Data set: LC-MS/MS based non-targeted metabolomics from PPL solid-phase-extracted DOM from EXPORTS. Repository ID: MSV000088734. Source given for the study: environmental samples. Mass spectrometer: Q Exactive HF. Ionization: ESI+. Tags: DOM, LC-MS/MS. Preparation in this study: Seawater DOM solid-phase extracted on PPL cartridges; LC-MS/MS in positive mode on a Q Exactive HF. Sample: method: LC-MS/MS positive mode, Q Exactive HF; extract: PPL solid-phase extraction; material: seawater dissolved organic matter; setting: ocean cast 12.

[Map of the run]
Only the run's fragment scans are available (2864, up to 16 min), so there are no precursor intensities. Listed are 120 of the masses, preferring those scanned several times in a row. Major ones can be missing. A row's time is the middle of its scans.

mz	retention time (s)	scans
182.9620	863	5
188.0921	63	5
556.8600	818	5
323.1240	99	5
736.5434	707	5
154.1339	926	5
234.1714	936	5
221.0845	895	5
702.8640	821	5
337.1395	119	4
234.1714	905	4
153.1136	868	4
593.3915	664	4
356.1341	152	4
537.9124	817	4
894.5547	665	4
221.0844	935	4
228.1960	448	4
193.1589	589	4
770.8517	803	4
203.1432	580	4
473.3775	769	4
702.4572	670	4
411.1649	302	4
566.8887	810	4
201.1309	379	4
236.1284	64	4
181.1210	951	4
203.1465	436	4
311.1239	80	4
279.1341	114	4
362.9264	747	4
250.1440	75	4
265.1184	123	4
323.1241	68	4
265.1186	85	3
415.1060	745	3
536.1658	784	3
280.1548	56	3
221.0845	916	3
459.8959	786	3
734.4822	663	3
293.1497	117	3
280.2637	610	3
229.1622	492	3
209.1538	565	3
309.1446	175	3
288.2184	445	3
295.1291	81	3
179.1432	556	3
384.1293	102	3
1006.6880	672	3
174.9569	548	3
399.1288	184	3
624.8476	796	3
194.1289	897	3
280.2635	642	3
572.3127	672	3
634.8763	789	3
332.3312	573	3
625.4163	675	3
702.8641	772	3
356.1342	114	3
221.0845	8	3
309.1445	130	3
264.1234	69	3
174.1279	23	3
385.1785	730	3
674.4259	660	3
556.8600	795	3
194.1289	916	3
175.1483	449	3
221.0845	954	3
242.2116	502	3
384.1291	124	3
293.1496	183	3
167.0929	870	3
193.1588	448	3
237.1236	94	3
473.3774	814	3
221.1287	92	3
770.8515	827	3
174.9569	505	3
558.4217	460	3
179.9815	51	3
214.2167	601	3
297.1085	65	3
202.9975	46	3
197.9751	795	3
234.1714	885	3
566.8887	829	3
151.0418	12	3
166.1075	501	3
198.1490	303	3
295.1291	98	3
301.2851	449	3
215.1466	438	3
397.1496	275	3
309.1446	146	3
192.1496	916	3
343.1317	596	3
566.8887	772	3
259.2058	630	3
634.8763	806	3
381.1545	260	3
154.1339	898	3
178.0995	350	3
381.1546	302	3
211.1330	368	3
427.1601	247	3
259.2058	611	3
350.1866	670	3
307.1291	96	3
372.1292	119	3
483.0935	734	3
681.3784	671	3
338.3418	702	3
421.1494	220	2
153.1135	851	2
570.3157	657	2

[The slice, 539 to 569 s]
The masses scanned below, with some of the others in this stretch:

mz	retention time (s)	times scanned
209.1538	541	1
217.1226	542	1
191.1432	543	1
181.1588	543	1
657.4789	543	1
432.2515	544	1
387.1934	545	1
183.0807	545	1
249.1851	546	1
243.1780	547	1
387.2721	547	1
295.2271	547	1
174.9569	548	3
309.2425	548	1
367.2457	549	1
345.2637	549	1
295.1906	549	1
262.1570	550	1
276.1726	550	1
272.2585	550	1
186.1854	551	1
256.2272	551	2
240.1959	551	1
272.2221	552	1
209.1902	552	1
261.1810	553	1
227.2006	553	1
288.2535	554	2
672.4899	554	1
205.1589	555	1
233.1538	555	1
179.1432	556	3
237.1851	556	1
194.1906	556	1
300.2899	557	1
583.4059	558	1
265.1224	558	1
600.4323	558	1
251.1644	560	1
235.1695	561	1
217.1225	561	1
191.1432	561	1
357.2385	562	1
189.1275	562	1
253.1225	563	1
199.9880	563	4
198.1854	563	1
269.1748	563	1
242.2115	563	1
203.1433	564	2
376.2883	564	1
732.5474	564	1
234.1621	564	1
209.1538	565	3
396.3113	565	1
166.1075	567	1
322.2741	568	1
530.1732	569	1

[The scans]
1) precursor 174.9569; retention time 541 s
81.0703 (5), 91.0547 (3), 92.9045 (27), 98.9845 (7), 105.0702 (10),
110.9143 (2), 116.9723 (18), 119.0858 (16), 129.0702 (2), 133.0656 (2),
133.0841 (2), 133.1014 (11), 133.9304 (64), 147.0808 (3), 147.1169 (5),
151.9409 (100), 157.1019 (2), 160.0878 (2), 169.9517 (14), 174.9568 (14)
Likely inorganic or metal-containing ion.

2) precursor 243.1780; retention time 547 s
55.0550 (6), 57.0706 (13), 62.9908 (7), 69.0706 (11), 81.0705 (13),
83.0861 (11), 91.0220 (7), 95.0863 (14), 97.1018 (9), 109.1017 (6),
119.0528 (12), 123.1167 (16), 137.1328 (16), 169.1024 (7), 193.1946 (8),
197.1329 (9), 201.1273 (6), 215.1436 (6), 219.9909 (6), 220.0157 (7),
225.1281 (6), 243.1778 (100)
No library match. Formula: undetermined. By mass alone: 137.1328 C10H17+, 109.1017 C8H13+, 97.1018 C7H13+, 95.0863 C7H11+, 83.0861 C6H11+, 81.0705 C6H9+, 69.0706 C5H9+.

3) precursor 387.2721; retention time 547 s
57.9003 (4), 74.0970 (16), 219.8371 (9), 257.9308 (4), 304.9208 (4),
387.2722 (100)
Ion formula C19H40NaO6+; adduct and structure open. Another ion of the same compound would help confirm this.

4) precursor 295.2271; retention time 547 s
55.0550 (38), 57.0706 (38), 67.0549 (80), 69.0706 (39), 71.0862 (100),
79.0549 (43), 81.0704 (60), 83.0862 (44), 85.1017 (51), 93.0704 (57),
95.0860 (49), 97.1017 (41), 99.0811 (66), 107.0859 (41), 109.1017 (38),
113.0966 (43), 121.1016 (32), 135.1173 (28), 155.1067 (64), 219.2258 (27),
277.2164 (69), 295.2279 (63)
Ion formula C18H31O3+; adduct and structure open.
Assigned peaks: 55.0550 C4H7+ | 57.0706 C4H9+ | 67.0549 C5H7+ | 69.0706 C5H9+ | 71.0862 C5H11+ | 79.0549 C6H7+ | 81.0704 C6H9+ | 83.0862 C6H11+ | 85.1017 C6H13+ | 93.0704 C7H9+ | 95.0860 C7H11+ | 97.1017 C7H13+ | 99.0811 C6H11O+ | 107.0859 C8H11+ | 109.1017 C8H13+ | 113.0966 C7H13O+ | 121.1016 C9H13+ | 135.1173 C10H15+ | 155.1067 C9H15O2+ | 277.2164 C18H29O2+ | 295.2279 precursor

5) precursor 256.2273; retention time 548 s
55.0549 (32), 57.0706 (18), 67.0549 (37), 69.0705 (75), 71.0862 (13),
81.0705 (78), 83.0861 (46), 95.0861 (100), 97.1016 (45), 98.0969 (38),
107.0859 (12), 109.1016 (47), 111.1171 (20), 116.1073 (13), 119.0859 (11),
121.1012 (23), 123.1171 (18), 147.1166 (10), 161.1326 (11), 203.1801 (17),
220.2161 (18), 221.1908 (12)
Ion formula C15H30NO2+; adduct and structure open.
Assigned peaks: 55.0549 C4H7+ | 57.0706 C4H9+ | 67.0549 C5H7+ | 69.0705 C5H9+ | 71.0862 C5H11+ | 81.0705 C6H9+ | 83.0861 C6H11+ | 95.0861 C7H11+ | 97.1016 C7H13+ | 107.0859 C8H11+ | 109.1016 C8H13+ | 111.1171 C8H15+ | 119.0859 C9H11+ | 121.1012 C9H13+ | 123.1171 C9H15+ | 161.1326 C12H17+ | 203.1801 C15H23+ | 221.1908 C15H25O+

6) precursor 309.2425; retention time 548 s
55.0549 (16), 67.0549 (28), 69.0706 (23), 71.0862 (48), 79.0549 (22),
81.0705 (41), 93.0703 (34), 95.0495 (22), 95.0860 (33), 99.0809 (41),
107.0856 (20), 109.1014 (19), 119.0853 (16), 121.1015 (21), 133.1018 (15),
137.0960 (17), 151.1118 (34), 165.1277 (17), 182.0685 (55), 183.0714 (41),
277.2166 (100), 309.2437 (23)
Ion formula C19H33O3+; adduct and structure open.
Assigned peaks: 55.0549 C4H7+ | 67.0549 C5H7+ | 69.0706 C5H9+ | 71.0862 C5H11+ | 79.0549 C6H7+ | 81.0705 C6H9+ | 93.0703 C7H9+ | 95.0495 C6H7O+ | 95.0860 C7H11+ | 99.0809 C6H11O+ | 107.0856 C8H11+ | 109.1014 C8H13+ | 119.0853 C9H11+ | 121.1015 C9H13+ | 133.1018 C10H13+ | 137.0960 C9H13O+ | 151.1118 C10H15O+ | 165.1277 C11H17O+ | 277.2166 C18H29O2+ | 309.2437 precursor

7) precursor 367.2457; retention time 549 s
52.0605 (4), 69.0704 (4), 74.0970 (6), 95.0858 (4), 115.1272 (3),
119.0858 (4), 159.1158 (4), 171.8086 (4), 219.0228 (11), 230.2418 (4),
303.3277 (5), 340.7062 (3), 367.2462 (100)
Best ion formula, uncertain: C19H36NaO5+. Another ion of the same compound would help confirm this.

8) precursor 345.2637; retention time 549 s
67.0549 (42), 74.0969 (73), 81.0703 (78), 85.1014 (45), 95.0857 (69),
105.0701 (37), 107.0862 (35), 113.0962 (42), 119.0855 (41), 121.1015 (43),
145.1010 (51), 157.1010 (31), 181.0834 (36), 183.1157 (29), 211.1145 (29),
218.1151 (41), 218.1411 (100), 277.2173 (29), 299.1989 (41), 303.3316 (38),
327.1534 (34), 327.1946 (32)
Best ion formula, uncertain: C19H37O5+.
Assigned peaks: 67.0549 C5H7+ | 81.0703 C6H9+ | 85.1014 C6H13+ | 95.0857 C7H11+ | 105.0701 C8H9+ | 107.0862 C8H11+ | 113.0962 C7H13O+ | 119.0855 C9H11+ | 121.1015 C9H13+ | 145.1010 C11H13+ | 157.1010 C12H13+ | 277.2173 C18H29O2+
Chance of each structure for C19H36O5 [M+H]+: bempedoic acid, CC(C)(CCCCCC(O)CCCCCC(C)(C)C(=O)O)C(=O)O 0.09 | none of these 0.91

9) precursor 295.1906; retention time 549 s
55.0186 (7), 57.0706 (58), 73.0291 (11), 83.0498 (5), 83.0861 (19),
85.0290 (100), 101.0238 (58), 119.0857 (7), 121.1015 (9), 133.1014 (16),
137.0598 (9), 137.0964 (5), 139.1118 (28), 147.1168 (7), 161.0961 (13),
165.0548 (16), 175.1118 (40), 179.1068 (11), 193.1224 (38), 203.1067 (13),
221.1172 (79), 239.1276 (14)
Ion formula C17H27O4+; adduct and structure open.
Assigned peaks: 55.0186 C3H3O+ | 57.0706 C4H9+ | 73.0291 C3H5O2+ | 83.0498 C5H7O+ | 83.0861 C6H11+ | 85.0290 C4H5O2+ | 101.0238 C4H5O3+ | 119.0857 C9H11+ | 121.1015 C9H13+ | 133.1014 C10H13+ | 137.0598 C8H9O2+ | 137.0964 C9H13O+ | 139.1118 C9H15O+ | 147.1168 C11H15+ | 161.0961 C11H13O+ | 165.0548 C9H9O3+ | 175.1118 C12H15O+ | 179.1068 C11H15O2+ | 193.1224 C12H17O2+ | 221.1172 C13H17O3+

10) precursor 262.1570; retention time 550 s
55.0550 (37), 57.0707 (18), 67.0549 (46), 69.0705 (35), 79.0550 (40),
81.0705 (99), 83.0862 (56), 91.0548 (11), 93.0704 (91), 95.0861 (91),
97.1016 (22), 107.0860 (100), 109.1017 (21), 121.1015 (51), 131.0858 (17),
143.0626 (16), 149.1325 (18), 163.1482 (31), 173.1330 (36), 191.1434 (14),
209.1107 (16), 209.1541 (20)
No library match. Formula: undetermined. By mass alone: 173.1330 C13H17+, 131.0858 C10H11+, 121.1015 C9H13+, 109.1017 C8H13+, 107.0860 C8H11+, 97.1016 C7H13+, 95.0861 C7H11+, 93.0704 C7H9+, 91.0548 C7H7+, 83.0862 C6H11+, 81.0705 C6H9+, 79.0550 C6H7+, 69.0705 C5H9+, 67.0549 C5H7+.

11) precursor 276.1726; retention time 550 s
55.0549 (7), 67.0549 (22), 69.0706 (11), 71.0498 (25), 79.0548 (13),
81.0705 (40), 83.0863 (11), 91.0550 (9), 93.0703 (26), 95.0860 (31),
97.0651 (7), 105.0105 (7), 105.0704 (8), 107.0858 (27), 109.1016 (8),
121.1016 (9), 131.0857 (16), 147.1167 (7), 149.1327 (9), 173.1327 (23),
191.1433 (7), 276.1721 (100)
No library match. Formula: undetermined. By mass alone: 173.1327 C13H17+, 149.1327 C11H17+, 131.0857 C10H11+, 121.1016 C9H13+, 109.1016 C8H13+, 107.0858 C8H11+, 105.0704 C8H9+, 97.0651 C6H9O+, 95.0860 C7H11+, 93.0703 C7H9+, 91.0550 C7H7+, 83.0863 C6H11+, 81.0705 C6H9+, 79.0548 C6H7+, 71.0498 C4H7O+, 69.0706 C5H9+, 67.0549 C5H7+, 55.0549 C4H7+.

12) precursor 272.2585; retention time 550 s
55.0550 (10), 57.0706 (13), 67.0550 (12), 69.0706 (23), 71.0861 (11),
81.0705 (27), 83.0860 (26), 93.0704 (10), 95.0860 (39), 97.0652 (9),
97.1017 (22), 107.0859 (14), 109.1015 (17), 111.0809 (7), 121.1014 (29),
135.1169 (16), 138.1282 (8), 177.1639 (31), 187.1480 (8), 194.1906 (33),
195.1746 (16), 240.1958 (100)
Best ion formula, uncertain: C16H34NO2+.
Assigned peaks: 55.0550 C4H7+ | 57.0706 C4H9+ | 67.0550 C5H7+ | 69.0706 C5H9+ | 71.0861 C5H11+ | 81.0705 C6H9+ | 83.0860 C6H11+ | 93.0704 C7H9+ | 95.0860 C7H11+ | 97.0652 C6H9O+ | 97.1017 C7H13+ | 107.0859 C8H11+ | 109.1015 C8H13+ | 111.0809 C7H11O+ | 121.1014 C9H13+ | 135.1169 C10H15+ | 138.1282 C9H16N+ | 177.1639 C13H21+ | 194.1906 C13H24N+ | 195.1746 C13H23O+

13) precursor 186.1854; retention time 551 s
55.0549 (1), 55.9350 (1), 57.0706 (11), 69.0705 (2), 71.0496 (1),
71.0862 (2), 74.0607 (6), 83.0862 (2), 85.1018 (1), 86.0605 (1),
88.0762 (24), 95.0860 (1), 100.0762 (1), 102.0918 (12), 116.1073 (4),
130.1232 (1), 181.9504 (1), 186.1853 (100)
Likely undecanamide, CCCCCCCCCCC(N)=O or a close isomer (C11H23NO, [M+H]+). Class: Fatty Acyls.
Assigned peaks: 57.0706 C4H9+ | 69.0705 C5H9+ | 71.0862 C5H11+ | 74.0607 C3H8NO+ | 83.0862 C6H11+ | 85.1018 C6H13+ | 88.0762 C4H10NO+ | 95.0860 C7H11+ | 102.0918 C5H12NO+ | 116.1073 C6H14NO+ | 130.1232 C7H16NO+ | 186.1853 precursor

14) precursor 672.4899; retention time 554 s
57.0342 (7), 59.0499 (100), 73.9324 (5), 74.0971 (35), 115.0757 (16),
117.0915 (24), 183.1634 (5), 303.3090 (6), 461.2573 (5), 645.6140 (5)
Best ion formula, uncertain: C33H70NO12+.
Assigned peaks: 57.0342 C3H5O+ | 59.0499 C3H7O+ | 115.0757 C6H11O2+ | 117.0915 C6H13O2+

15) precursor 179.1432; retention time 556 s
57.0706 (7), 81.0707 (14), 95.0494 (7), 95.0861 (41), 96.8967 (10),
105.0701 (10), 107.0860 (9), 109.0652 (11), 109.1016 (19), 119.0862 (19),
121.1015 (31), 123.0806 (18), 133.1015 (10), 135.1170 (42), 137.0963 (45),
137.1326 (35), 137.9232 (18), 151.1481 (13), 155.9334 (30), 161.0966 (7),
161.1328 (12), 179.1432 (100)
Ion C12H19O+, likely [M+H]+ of C12H18O; structure open.
Assigned peaks: 57.0706 C4H9+ | 81.0707 C6H9+ | 95.0494 C6H7O+ | 95.0861 C7H11+ | 105.0701 C8H9+ | 107.0860 C8H11+ | 109.0652 C7H9O+ | 109.1016 C8H13+ | 119.0862 C9H11+ | 121.1015 C9H13+ | 123.0806 C8H11O+ | 133.1015 C10H13+ | 135.1170 C10H15+ | 137.0963 C9H13O+ | 137.1326 C10H17+ | 151.1481 C11H19+ | 161.1328 C12H17+ | 179.1432 precursor

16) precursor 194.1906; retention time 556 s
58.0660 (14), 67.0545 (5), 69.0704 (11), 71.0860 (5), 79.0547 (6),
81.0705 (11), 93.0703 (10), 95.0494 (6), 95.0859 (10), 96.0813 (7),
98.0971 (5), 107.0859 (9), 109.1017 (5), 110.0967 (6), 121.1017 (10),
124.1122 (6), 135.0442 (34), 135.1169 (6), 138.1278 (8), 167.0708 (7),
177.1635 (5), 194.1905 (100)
Best ion formula, uncertain: C13H24N+.
Assigned peaks: 58.0660 C3H8N+ | 67.0545 C5H7+ | 69.0704 C5H9+ | 71.0860 C5H11+ | 79.0547 C6H7+ | 81.0705 C6H9+ | 93.0703 C7H9+ | 95.0859 C7H11+ | 96.0813 C6H10N+ | 98.0971 C6H12N+ | 107.0859 C8H11+ | 109.1017 C8H13+ | 110.0967 C7H12N+ | 121.1017 C9H13+ | 124.1122 C8H14N+ | 135.1169 C10H15+ | 138.1278 C9H16N+ | 177.1635 C13H21+ | 194.1905 precursor
Chance of each structure for C13H23N [M+H]+: 6,10-dimethylundeca-1,5,9-trien-2-amine, C=C(N)CCC=C(C)CCC=C(C)C 0.10 | 3,5,7-trimethyladamantan-1-amine, CC12CC3(C)CC(C)(C1)CC(N)(C2)C3 0.06 | 8-ethyl-5-prop-2-enyl-1,2,3,5,6,7,8,8a-octahydroindolizine, C=CCC1CCC(CC)C2CCCN12 0.06 | none of these 0.78

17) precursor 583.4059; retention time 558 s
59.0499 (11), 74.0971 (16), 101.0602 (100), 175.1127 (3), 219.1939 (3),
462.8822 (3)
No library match. Formula: undetermined. By mass alone: 101.0602 C5H9O2+, 74.0971 C4H12N+.

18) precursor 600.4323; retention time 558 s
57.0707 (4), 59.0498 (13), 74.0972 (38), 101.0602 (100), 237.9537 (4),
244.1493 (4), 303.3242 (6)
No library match. Ranked ion formulas (unconfirmed): C29H62NO11+, score 0.47. By mass alone: 101.0602 C5H9O2+, 74.0972 C4H12N+.

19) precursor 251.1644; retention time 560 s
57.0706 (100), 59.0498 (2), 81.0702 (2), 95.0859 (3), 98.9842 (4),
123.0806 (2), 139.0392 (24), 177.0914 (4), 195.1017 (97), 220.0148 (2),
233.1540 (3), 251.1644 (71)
[M+H]+ of C15H22O3; best candidate, uncertain: 3,5-Di-Tert-Butyl-4-Hydroxybenzoic Acid, CC(C)(C)c1cc(C(=O)O)cc(C(C)(C)C)c1O. Class: Benzene and substituted derivatives.
Assigned peaks: 57.0706 C4H9+ | 139.0392 C7H7O3+ | 195.1017 C11H15O3+ | 251.1644 precursor
Chance of each structure for C15H22O3 [M+H]+: 3,5-Di-Tert-Butyl-4-Hydroxybenzoic Acid, CC(C)(C)c1cc(C(=O)O)cc(C(C)(C)C)c1O 0.70 | none of these 0.30

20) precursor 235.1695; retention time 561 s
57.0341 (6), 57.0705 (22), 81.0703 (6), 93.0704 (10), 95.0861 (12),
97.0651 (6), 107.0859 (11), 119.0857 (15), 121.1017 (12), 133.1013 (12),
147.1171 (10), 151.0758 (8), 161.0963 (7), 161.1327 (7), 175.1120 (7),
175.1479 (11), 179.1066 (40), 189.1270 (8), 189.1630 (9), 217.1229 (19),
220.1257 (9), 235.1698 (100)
Ion C15H23O2+, likely [M+H]+ of C15H22O2; structure open.
Assigned peaks: 57.0341 C3H5O+ | 57.0705 C4H9+ | 81.0703 C6H9+ | 93.0704 C7H9+ | 95.0861 C7H11+ | 97.0651 C6H9O+ | 107.0859 C8H11+ | 119.0857 C9H11+ | 121.1017 C9H13+ | 133.1013 C10H13+ | 147.1171 C11H15+ | 151.0758 C9H11O2+ | 161.0963 C11H13O+ | 161.1327 C12H17+ | 175.1120 C12H15O+ | 175.1479 C13H19+ | 179.1066 C11H15O2+ | 235.1698 precursor

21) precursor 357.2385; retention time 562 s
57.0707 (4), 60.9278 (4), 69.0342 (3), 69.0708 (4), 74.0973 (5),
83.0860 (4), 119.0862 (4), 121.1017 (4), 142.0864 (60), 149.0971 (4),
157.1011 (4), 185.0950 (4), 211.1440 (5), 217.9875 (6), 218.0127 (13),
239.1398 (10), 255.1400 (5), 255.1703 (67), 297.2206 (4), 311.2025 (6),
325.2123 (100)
Ion C18H33N2O5+, likely [M+H]+ of C18H32N2O5; structure open.
Assigned peaks: 57.0707 C4H9+ | 69.0708 C5H9+ | 74.0973 C4H12N+ | 83.0860 C6H11+ | 119.0862 C9H11+ | 142.0864 C7H12NO2+ | 157.1011 C12H13+ | 211.1440 C11H19N2O2+ | 239.1398 C12H19N2O3+ | 255.1703 C13H23N2O3+

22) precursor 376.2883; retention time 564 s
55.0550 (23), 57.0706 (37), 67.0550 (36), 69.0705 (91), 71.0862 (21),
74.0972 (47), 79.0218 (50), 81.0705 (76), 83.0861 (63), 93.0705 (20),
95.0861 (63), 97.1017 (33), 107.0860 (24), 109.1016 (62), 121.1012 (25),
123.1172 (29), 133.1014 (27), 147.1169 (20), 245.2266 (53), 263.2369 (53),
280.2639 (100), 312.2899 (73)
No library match. Ranked ion formulas (unconfirmed): C20H42NO3S+, score 0.60. If right, neutral C20H41NO3S, [M+H]+. Under C20H42NO3S+: peaks explained: 312.2899 C19H38NO2+, 280.2639 C18H34NO+, 245.2266 C18H29+, 147.1169 C11H15+, 133.1014 C10H13+, 123.1172 C9H15+, 121.1012 C9H13+, 109.1016 C8H13+, 107.0860 C8H11+, 97.1017 C7H13+, 95.0861 C7H11+, 93.0705 C7H9+, 83.0861 C6H11+, 81.0705 C6H9+, 79.0218 C2H7OS+, 74.0972 C4H12N+, 71.0862 C5H11+, 69.0705 C5H9+, 67.0550 C5H7+, 57.0706 C4H9+, 55.0550 C4H7+.

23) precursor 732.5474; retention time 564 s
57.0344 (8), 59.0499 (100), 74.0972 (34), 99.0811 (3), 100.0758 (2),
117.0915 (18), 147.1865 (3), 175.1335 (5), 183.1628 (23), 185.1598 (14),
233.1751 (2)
Ion formula C36H78NO13+; adduct and structure open.
Assigned peaks: 57.0344 C3H5O+ | 59.0499 C3H7O+ | 117.0915 C6H13O2+ | 175.1335 C9H19O3+

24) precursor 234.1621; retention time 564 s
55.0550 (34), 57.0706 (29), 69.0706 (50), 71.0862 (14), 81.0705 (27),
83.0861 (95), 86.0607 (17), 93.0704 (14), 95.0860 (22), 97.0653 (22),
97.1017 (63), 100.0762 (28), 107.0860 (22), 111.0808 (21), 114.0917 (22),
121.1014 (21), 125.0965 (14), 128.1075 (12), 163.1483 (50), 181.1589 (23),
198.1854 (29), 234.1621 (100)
Best ion formula, uncertain: C12H25ClNO+.
Assigned peaks: 55.0550 C4H7+ | 57.0706 C4H9+ | 69.0706 C5H9+ | 71.0862 C5H11+ | 81.0705 C6H9+ | 83.0861 C6H11+ | 86.0607 C4H8NO+ | 93.0704 C7H9+ | 95.0860 C7H11+ | 97.0653 C6H9O+ | 97.1017 C7H13+ | 100.0762 C5H10NO+ | 107.0860 C8H11+ | 111.0808 C7H11O+ | 114.0917 C6H12NO+ | 121.1014 C9H13+ | 125.0965 C8H13O+ | 128.1075 C7H14NO+ | 198.1854 C12H24NO+ | 234.1621 precursor
Chance of each structure for C12H24ClNO [M+H]+: 12-chlorododecanamide, NC(=O)CCCCCCCCCCCCl 0.37 | none of these 0.63

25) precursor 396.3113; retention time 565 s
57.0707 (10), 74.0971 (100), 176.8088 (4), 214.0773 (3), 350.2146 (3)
Ion formula C23H42NO4+; adduct and structure open.
Assigned peaks: 57.0707 C4H9+ | 74.0971 C4H12N+

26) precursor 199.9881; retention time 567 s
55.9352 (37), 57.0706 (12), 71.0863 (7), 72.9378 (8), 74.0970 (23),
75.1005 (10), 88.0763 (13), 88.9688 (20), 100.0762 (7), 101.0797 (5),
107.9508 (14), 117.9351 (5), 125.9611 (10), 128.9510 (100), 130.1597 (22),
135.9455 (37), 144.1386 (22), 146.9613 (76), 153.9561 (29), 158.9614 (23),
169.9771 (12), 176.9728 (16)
Likely inorganic or metal-containing ion.

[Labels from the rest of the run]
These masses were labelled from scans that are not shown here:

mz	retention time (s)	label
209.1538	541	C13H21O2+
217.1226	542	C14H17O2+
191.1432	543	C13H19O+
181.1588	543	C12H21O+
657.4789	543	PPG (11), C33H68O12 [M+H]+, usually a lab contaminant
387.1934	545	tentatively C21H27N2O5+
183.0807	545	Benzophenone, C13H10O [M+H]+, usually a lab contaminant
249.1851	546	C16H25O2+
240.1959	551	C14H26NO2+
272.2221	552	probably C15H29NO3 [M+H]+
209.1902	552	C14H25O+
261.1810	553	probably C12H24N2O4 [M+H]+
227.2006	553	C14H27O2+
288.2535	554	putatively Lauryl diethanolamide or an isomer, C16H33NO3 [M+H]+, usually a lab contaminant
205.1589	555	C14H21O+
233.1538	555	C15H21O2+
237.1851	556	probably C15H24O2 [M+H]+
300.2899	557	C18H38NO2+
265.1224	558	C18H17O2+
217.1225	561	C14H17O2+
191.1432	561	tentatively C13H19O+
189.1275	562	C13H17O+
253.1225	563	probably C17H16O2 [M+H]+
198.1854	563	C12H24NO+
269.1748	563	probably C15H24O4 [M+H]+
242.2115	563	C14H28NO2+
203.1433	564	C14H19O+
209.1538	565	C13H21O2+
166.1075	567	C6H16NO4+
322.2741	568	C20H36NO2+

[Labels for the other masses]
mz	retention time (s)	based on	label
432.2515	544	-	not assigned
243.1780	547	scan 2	not assigned
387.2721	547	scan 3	probably C19H40NaO6+
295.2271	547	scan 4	C18H31O3+
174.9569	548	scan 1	probably an inorganic or metal-containing ion
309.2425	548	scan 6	C19H33O3+
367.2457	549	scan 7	tentatively C19H36NaO5+
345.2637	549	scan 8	tentatively C19H37O5+
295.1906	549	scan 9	C17H27O4+
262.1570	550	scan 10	not assigned
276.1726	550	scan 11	not assigned
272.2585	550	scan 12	tentatively C16H34NO2+
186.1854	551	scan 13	likely undecanamide or an isomer, C11H23NO [M+H]+
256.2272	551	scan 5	C15H30NO2+
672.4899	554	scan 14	tentatively C33H70NO12+
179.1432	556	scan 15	probably C12H18O [M+H]+
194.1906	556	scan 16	tentatively C13H24N+
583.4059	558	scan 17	not assigned
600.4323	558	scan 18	not assigned
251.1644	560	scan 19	tentatively 3,5-Di-Tert-Butyl-4-Hydroxybenzoic Acid, C15H22O3 [M+H]+, usually a lab contaminant
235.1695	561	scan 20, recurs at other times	probably C15H22O2 [M+H]+ (perhaps background, or a peak's tail)
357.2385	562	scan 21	probably C18H32N2O5 [M+H]+
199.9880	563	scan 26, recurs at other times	probably an inorganic or metal-containing ion (perhaps background, or a peak's tail)
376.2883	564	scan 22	not assigned
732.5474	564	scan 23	C36H78NO13+
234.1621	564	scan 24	tentatively C12H25ClNO+
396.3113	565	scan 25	C23H42NO4+
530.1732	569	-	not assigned